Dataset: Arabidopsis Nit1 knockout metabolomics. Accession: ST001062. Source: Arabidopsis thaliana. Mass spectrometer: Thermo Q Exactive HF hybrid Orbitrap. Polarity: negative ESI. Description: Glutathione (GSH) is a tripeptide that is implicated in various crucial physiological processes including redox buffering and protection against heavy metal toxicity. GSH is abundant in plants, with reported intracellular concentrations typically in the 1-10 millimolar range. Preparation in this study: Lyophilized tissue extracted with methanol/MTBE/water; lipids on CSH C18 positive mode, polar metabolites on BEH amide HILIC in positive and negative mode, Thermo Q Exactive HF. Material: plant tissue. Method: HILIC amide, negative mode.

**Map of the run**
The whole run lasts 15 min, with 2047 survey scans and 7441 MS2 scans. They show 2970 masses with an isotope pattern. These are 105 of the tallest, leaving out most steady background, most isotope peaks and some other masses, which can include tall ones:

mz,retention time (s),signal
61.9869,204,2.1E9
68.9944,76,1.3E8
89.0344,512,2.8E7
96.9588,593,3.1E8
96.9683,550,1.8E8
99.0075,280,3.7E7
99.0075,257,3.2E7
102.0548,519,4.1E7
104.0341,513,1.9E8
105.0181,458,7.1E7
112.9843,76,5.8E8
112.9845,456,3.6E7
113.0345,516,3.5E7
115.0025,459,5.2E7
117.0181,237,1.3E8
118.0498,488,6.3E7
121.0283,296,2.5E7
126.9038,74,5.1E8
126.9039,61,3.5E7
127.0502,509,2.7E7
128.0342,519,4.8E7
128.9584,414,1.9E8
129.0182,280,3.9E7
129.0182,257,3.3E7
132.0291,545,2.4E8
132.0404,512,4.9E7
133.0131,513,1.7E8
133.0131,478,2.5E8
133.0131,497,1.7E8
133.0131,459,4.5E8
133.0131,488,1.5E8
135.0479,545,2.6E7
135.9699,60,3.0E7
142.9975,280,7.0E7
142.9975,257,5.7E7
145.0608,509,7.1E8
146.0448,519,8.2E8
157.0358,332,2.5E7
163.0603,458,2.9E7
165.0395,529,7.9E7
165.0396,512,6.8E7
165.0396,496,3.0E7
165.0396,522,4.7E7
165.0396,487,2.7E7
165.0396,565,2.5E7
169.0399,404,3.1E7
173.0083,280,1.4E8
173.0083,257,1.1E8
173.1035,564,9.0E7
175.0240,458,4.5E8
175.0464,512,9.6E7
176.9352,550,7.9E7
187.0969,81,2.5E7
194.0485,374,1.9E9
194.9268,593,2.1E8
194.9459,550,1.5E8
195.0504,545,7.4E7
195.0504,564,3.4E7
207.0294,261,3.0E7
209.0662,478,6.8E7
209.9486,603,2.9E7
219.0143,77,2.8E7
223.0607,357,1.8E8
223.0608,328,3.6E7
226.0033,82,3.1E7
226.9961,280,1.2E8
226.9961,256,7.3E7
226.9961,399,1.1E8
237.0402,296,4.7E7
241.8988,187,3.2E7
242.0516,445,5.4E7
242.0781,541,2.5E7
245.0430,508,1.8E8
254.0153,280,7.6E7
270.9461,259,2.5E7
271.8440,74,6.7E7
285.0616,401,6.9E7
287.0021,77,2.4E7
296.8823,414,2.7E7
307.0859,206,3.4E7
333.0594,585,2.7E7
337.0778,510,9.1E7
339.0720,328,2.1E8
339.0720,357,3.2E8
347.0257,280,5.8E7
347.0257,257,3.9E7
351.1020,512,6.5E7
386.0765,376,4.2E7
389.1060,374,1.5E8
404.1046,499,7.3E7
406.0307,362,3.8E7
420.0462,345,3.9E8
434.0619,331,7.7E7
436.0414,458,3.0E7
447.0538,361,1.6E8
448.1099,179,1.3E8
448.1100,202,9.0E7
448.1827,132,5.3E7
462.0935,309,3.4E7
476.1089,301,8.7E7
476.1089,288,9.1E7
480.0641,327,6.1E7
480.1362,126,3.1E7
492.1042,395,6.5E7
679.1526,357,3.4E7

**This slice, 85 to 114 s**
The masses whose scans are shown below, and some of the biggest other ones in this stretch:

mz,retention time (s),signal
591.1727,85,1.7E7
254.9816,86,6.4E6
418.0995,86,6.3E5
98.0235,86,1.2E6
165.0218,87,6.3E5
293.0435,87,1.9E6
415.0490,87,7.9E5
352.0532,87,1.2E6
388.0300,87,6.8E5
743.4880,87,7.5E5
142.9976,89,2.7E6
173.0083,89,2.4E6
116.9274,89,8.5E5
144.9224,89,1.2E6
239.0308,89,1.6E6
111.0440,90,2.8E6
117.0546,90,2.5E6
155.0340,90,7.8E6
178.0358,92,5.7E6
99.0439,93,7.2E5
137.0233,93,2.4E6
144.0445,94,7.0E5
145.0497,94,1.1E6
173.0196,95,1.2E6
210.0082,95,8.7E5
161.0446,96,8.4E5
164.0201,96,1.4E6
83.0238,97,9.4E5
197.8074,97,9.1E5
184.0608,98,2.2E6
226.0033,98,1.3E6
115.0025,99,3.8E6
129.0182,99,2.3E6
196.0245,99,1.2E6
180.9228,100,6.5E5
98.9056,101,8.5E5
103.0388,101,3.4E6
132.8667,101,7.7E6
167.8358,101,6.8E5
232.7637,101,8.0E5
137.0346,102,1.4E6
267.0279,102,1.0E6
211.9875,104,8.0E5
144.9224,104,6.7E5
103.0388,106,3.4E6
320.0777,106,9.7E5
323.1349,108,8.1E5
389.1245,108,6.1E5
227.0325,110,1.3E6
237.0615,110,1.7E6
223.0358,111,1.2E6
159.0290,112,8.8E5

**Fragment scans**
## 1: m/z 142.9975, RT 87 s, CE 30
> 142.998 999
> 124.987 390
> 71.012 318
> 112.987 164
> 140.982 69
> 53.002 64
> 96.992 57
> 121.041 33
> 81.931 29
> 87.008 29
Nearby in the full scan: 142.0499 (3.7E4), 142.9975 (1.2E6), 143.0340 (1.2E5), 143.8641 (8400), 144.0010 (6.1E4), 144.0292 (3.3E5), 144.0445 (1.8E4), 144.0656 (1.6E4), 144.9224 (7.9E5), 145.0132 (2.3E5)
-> Composition C5H3O5-; not identified further. Confidence 1.00.
Peak assignments:
  53.002 C3HO- (C2H2O4 lost)
  71.012 C3H3O2- (C2O3 lost)
  87.008 C3H3O3- (C2O2 lost)
  96.992 C4HO3- (CH2O2 lost)
  112.987 C4HO4- (CH2O lost)
  142.998 C5H3O5- (precursor)

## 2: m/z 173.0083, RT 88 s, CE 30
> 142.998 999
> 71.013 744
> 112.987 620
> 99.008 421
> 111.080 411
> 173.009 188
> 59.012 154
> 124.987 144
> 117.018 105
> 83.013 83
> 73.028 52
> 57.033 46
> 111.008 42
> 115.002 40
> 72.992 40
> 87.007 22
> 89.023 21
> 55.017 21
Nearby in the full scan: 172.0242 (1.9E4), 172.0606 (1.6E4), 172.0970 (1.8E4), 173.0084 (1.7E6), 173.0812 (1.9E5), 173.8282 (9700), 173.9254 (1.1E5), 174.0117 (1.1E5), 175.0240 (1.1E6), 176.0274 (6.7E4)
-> [M-H]-, C6H6O6, O=C1OC(C(O)CO)C(=O)C1=O, Dehydroascorbic acid [level 2]. (Organoheterocyclic compounds / Lactones).
Peak assignments:
  55.017 C3H3O-
  57.033 C3H5O-
  59.012 C2H3O2- acetate or sugar cross-ring ion
  71.013 C3H3O2-
  72.992 C2HO3-
  73.028 C3H5O2- (C3O4 lost)
  83.013 C4H3O2- (C2H2O4 lost)
  87.007 C3H3O3- (C3H2O3 lost)
  99.008 C4H3O3- (C2H2O3 lost)
  111.008 C5H3O3- (CH2O3 lost)
  112.987 C4HO4- from *C1OC(=O)C(=O)C1=O
  115.002 C4H3O4- (C2H2O2 lost)
  142.998 C5H3O5- (CH2O lost)
  173.009 C6H5O6- (precursor)

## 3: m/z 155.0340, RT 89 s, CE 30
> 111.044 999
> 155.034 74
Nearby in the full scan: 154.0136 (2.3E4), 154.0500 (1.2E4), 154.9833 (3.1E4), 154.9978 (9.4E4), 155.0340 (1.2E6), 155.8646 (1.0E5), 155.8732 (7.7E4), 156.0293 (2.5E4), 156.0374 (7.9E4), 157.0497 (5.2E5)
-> Composition C7H7O4-; not identified further. Another ion of the same compound would help confirm this. Confidence 0.91.
Peak assignments:
  111.044 C6H7O2- (CO2 lost)
  155.034 C7H7O4- (precursor)

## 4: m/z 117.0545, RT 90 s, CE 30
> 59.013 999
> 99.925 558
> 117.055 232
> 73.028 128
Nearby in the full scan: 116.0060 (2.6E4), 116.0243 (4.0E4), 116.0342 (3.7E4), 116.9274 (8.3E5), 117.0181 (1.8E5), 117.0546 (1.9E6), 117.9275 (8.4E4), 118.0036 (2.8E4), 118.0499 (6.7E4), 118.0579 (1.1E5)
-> Composition C5H9O3-; not identified further. Confidence 1.00.
Peak assignments:
  59.013 C2H3O2- (C3H6O lost)
  73.028 C3H5O2- (C2H4O lost)
  117.055 C5H9O3- (precursor)

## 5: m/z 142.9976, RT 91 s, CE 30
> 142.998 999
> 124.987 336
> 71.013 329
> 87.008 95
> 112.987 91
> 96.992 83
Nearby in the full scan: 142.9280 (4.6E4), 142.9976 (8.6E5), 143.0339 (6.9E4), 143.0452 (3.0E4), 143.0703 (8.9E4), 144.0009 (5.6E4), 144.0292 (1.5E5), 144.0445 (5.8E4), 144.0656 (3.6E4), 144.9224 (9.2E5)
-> Composition C5H3O5-; not identified further. Confidence 0.91.
Peak assignments:
  71.013 C3H3O2- (C2O3 lost)
  87.008 C3H3O3- (C2O2 lost)
  96.992 C4HO3- (CH2O2 lost)
  112.987 C4HO4- (CH2O lost)
  142.998 C5H3O5- (precursor)

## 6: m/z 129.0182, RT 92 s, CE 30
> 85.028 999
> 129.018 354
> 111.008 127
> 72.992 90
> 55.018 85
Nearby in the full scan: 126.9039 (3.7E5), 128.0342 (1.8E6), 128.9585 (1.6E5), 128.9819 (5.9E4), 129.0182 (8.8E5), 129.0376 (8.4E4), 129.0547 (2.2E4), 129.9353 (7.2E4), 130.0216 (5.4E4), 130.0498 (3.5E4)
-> Composition C5H5O4-; not identified further. Confidence 0.95.
Peak assignments:
  55.018 C3H3O- (C2H2O3 lost)
  72.992 C2HO3- (C3H4O lost)
  85.028 C4H5O2- (CO2 lost)
  111.008 C5H3O3- (H2O lost)
  129.018 C5H5O4- (precursor)

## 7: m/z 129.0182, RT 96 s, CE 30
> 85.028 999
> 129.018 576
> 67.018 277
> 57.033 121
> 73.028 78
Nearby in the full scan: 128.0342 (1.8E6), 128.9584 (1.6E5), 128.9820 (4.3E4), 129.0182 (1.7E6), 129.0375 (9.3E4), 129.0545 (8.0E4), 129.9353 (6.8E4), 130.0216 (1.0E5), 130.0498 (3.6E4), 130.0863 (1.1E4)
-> Composition C5H5O4-; not identified further. Confidence 1.00.
Peak assignments:
  57.033 C3H5O- (C2O3 lost)
  67.018 C4H3O- (CH2O3 lost)
  73.028 C3H5O2- (C2O2 lost)
  85.028 C4H5O2- (CO2 lost)
  129.018 C5H5O4- (precursor)

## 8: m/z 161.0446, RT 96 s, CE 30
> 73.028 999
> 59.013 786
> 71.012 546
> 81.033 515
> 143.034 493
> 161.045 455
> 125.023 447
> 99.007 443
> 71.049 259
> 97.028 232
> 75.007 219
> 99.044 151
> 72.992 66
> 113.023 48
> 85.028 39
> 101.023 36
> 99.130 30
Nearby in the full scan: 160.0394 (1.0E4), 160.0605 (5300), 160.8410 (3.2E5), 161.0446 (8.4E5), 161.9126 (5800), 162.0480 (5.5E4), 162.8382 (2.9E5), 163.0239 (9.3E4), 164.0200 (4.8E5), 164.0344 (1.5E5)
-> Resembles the [M-H-H2O]- spectrum of Gluconic acid (O=C(O)C(O)C(O)C(O)C(O)CO, m/z 177.0405); the precursor differs by -O. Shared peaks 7, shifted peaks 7. Ion formula C6H9O5-. The formula is firmer than the structure.
Peak assignments:
  59.013 C2H3O2-
  71.012 C3H3O2- (C3H6O3 lost)
  71.049 C4H7O- (C2H2O4 lost)
  72.992 C2HO3- (C4H8O2 lost)
  73.028 C3H5O2- (C3H4O3 lost)
  75.007 C2H3O3- (C4H6O2 lost)
  81.033 C5H5O- (CH4O4 lost)
  85.028 C4H5O2- (C2H4O3 lost)
  97.028 C5H5O2- (CH2O2 + H2O lost)
  99.007 C4H3O3- (C2H6O2 lost)
  101.023 C4H5O3- (C2H4O2 lost)
  113.023 C5H5O3- (CH4O2 lost)
  125.023 C6H5O3- (2 H2O lost)
  143.034 C6H7O4- (H2O lost)
  161.045 C6H9O5- (precursor)

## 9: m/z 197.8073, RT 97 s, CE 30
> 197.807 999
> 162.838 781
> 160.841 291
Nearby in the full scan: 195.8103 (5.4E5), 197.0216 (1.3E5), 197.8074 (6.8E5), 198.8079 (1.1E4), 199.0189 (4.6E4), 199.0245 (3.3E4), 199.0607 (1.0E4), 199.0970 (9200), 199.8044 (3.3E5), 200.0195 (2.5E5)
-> Reads as inorganic or metal-containing ion. A better scan would help confirm this. Confidence 0.75.

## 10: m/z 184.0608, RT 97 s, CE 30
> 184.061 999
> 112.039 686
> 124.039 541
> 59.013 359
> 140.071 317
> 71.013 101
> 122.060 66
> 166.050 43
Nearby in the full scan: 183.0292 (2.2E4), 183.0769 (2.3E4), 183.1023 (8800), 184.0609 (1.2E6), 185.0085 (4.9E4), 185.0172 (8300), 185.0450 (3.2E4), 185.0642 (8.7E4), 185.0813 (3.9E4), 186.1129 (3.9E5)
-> Composition C8H10NO4-; not identified further. Confidence 1.00.
Peak assignments:
  59.013 C2H3O2-
  71.013 C3H3O2-
  112.039 C5H6NO2- (C3H4O2 lost)
  122.060 C7H8NO- (CH2O3 lost)
  124.039 C6H6NO2- (C2H4O2 lost)
  140.071 C7H10NO2- (CO2 lost)
  166.050 C8H8NO3- (H2O lost)
  184.061 C8H10NO4- (precursor)

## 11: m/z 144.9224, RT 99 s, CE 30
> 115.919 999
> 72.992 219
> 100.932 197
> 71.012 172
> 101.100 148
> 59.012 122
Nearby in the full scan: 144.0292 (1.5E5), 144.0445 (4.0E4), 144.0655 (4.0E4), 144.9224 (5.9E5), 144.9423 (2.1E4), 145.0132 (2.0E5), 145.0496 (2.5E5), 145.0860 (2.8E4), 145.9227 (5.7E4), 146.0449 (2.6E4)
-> Reads as inorganic or metal-containing ion. A better scan would help confirm this. Confidence 0.78.

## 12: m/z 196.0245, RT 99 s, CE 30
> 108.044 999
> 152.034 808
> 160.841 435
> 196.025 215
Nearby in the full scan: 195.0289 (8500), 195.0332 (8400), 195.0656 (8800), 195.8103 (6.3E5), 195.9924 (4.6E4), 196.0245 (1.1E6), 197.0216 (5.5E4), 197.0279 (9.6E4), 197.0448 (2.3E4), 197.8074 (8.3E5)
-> Likely formula C8H7NO5 ([M-H]-, ion C8H6NO5-). Confidence 0.99.
Chance of each structure for C8H7NO5 [M-H]-:
  Ichiba acid, Cc1ncc(C(=O)O)c(C(=O)O)c1O, p=0.38
  2-amino-5-hydroxybenzene-1,3-dicarboxylic acid, Nc1c(C(=O)O)cc(O)cc1C(=O)O, p=0.13
  5-amino-2-hydroxybenzene-1,3-dicarboxylic acid, Nc1cc(C(=O)O)c(O)c(C(=O)O)c1, p=0.05
  2-amino-5-hydroxyterephthalic acid, Nc1cc(C(=O)O)c(O)cc1C(=O)O, p=0.03
  something else, p=0.41
Peak assignments:
  108.044 C6H6NO- (C2O4 lost)
  152.034 C7H6NO3- (CO2 lost)
  196.025 C8H6NO5- (precursor)

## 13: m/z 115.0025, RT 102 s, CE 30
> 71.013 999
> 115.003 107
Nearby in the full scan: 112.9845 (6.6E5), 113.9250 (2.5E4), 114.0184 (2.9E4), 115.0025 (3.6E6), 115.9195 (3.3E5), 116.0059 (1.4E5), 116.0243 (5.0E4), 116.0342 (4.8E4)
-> Tentative composition C4H3O4-. Confidence 0.77.
Chance of each structure for C4H4O4 [M-H]-:
  Fumaric acid, O=C(O)C=CC(=O)O, p=0.34
  something else, p=0.66
Peak assignments:
  71.013 C3H3O2- (CO2 lost)
  115.003 C4H3O4- (precursor)

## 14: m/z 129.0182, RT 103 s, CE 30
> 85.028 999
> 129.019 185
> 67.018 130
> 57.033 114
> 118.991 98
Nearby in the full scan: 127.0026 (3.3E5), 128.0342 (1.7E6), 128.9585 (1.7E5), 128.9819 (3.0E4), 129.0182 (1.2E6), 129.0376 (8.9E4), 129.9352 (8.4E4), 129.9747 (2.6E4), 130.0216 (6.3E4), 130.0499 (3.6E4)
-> Tentative composition C5H5O4-. Confidence 0.90.
Peak assignments:
  57.033 C3H5O- (C2O3 lost)
  67.018 C4H3O- (CH2O3 lost)
  85.028 C4H5O2- (CO2 lost)
  129.019 C5H5O4- (precursor)

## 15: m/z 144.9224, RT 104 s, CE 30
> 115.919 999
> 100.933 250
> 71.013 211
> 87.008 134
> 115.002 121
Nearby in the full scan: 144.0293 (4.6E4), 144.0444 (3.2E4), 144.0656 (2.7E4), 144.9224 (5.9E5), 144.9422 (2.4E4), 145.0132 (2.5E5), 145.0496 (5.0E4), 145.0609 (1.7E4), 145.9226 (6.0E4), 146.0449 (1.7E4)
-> Reads as inorganic or metal-containing ion. Confidence 0.80.

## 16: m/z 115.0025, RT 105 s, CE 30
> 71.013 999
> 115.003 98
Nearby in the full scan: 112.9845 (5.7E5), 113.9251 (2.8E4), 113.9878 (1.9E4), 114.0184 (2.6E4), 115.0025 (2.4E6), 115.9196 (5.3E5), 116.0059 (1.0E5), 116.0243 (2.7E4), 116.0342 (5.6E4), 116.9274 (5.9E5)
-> [M-H]- of C4H4O4; best candidate, uncertain: Fumaric acid, O=C(O)C=CC(=O)O. A better scan would help confirm this. Confidence 0.62.
Chance of each structure for C4H4O4 [M-H]-:
  Fumaric acid, O=C(O)C=CC(=O)O, p=0.62
  something else, p=0.38
Peak assignments:
  71.013 C3H3O2- (CO2 lost)
  115.003 C4H3O4- (precursor)

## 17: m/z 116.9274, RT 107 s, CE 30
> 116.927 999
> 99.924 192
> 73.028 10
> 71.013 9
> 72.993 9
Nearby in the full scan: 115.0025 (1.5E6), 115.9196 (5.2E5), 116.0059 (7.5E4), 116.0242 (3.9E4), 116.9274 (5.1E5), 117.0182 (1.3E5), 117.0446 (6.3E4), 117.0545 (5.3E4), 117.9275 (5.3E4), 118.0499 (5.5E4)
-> Reads as inorganic or metal-containing ion. Confidence 0.65.

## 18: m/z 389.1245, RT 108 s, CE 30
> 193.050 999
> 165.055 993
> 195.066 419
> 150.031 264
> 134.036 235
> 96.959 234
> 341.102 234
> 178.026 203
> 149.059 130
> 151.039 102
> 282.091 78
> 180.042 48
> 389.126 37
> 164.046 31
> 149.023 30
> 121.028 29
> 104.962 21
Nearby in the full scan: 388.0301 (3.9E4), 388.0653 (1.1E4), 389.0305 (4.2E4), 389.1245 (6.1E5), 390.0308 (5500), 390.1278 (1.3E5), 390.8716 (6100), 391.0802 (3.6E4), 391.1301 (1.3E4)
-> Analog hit: 3-methoxy-4-[2-methoxy-4-(1,2,3-trihydroxypropyl)phenoxy]benzoic acid | COc1cc(C(=O)O)ccc1Oc1ccc(C(O)C(O)CO)cc1OC | [M-H]- | delta +26.0157 | +C2H2. (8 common, 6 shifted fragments) Ion C20H21O8-, neutral C20H22O8. Most simply C2H2 more (two carbons and a double bond), position undetermined. The scaffold is a hypothesis.
Peak assignments:
  121.028 C7H5O2-
  149.023 C8H5O3-
  149.059 C9H9O2-
  151.039 C8H7O3-
  165.055 C9H9O3-
  193.050 C10H9O4-
  195.066 C10H11O4-
  341.102 C19H17O6- (CH4O2 lost)

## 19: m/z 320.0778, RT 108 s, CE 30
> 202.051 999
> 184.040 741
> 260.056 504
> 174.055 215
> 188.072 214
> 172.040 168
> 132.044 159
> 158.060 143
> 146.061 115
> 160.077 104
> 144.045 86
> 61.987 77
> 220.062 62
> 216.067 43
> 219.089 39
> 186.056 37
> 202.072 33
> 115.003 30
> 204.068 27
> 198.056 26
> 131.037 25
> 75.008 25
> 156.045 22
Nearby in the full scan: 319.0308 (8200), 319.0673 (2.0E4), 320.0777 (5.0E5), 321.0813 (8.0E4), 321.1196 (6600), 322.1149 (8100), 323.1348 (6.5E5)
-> Tentative composition C15H14NO7-. Confidence 0.75.
Peak assignments:
  132.044 C8H6NO-
  144.045 C9H6NO-
  146.061 C9H8NO-
  158.060 C10H8NO-
  160.077 C10H10NO-
  172.040 C10H6NO2-
  174.055 C10H8NO2-
  184.040 C11H6NO2-
  188.072 C11H10NO2-
  202.051 C11H8NO3-
  260.056 C13H10NO5- (C2H4O2 lost)

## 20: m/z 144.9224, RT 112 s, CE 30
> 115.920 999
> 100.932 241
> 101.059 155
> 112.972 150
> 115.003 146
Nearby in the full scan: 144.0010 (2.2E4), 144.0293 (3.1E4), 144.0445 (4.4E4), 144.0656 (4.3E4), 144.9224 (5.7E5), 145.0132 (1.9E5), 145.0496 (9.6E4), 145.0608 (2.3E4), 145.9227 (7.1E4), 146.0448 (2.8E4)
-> Reads as inorganic or metal-containing ion. Confidence 0.80.

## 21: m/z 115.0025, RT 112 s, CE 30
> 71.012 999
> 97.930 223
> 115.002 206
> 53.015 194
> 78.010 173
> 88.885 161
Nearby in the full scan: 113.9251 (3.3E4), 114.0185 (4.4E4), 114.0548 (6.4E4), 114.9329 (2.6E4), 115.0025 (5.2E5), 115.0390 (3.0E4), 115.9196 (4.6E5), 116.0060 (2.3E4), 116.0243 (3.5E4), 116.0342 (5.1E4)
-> Tentative composition C4H3O4-. Confidence 0.51.
Peak assignments:
  71.012 C3H3O2- (CO2 lost)
  115.002 C4H3O4- (precursor)

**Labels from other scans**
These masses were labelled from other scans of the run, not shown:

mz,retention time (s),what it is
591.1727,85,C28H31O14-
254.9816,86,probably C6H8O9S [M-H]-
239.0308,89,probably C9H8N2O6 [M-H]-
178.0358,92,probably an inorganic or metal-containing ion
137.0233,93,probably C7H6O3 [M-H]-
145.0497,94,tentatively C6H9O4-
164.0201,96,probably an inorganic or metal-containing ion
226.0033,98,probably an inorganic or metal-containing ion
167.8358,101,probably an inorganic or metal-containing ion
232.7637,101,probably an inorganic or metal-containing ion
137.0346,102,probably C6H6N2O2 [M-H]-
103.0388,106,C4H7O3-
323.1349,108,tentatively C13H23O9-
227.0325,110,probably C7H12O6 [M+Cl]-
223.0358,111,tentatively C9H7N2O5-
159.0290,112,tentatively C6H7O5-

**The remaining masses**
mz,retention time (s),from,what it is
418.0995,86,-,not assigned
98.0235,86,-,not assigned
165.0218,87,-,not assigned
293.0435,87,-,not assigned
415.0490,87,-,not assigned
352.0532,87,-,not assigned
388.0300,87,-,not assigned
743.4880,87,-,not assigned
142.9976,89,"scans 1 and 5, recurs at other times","C5H3O5- (perhaps background, or a peak's tail)"
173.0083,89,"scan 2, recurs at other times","putatively Dehydroascorbic acid, C6H6O6 [M-H]- (perhaps background, or a peak's tail)"
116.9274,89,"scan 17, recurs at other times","probably an inorganic or metal-containing ion (perhaps background, or a peak's tail)"
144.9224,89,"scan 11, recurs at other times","probably an inorganic or metal-containing ion (perhaps background, or a peak's tail)"
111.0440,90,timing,probably an in-source fragment of the molecule that gives 155.0340 (C7H7O4-)
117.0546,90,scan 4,C5H9O3-
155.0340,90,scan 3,probably C7H7O4-
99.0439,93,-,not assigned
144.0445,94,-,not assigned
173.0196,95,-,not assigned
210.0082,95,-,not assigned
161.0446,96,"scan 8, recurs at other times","C6H9O5- (perhaps background, or a peak's tail)"
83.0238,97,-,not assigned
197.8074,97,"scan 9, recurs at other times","probably an inorganic or metal-containing ion (perhaps background, or a peak's tail)"
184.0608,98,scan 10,C8H10NO4-
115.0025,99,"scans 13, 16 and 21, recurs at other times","tentatively Fumaric acid, C4H4O4 [M-H]- (perhaps background, or a peak's tail)"
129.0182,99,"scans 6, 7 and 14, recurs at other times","C5H5O4- (perhaps background, or a peak's tail)"
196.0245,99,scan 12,probably C8H7NO5 [M-H]-
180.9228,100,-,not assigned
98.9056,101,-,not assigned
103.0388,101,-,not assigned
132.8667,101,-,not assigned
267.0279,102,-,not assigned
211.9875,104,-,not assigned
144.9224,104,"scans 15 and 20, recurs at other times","probably an inorganic or metal-containing ion (perhaps background, or a peak's tail)"
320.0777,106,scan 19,tentatively C15H14NO7-
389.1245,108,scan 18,probably C20H22O8 [M-H]-
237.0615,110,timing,probably [M+HCOO]- of the molecule that gives 227.0325 (C7H12O6)

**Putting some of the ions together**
- At 110 s, 2 masses probably come from one molecule, C7H12O6: 227.0325 [M+Cl]- and 237.0615 [M+HCOO]-.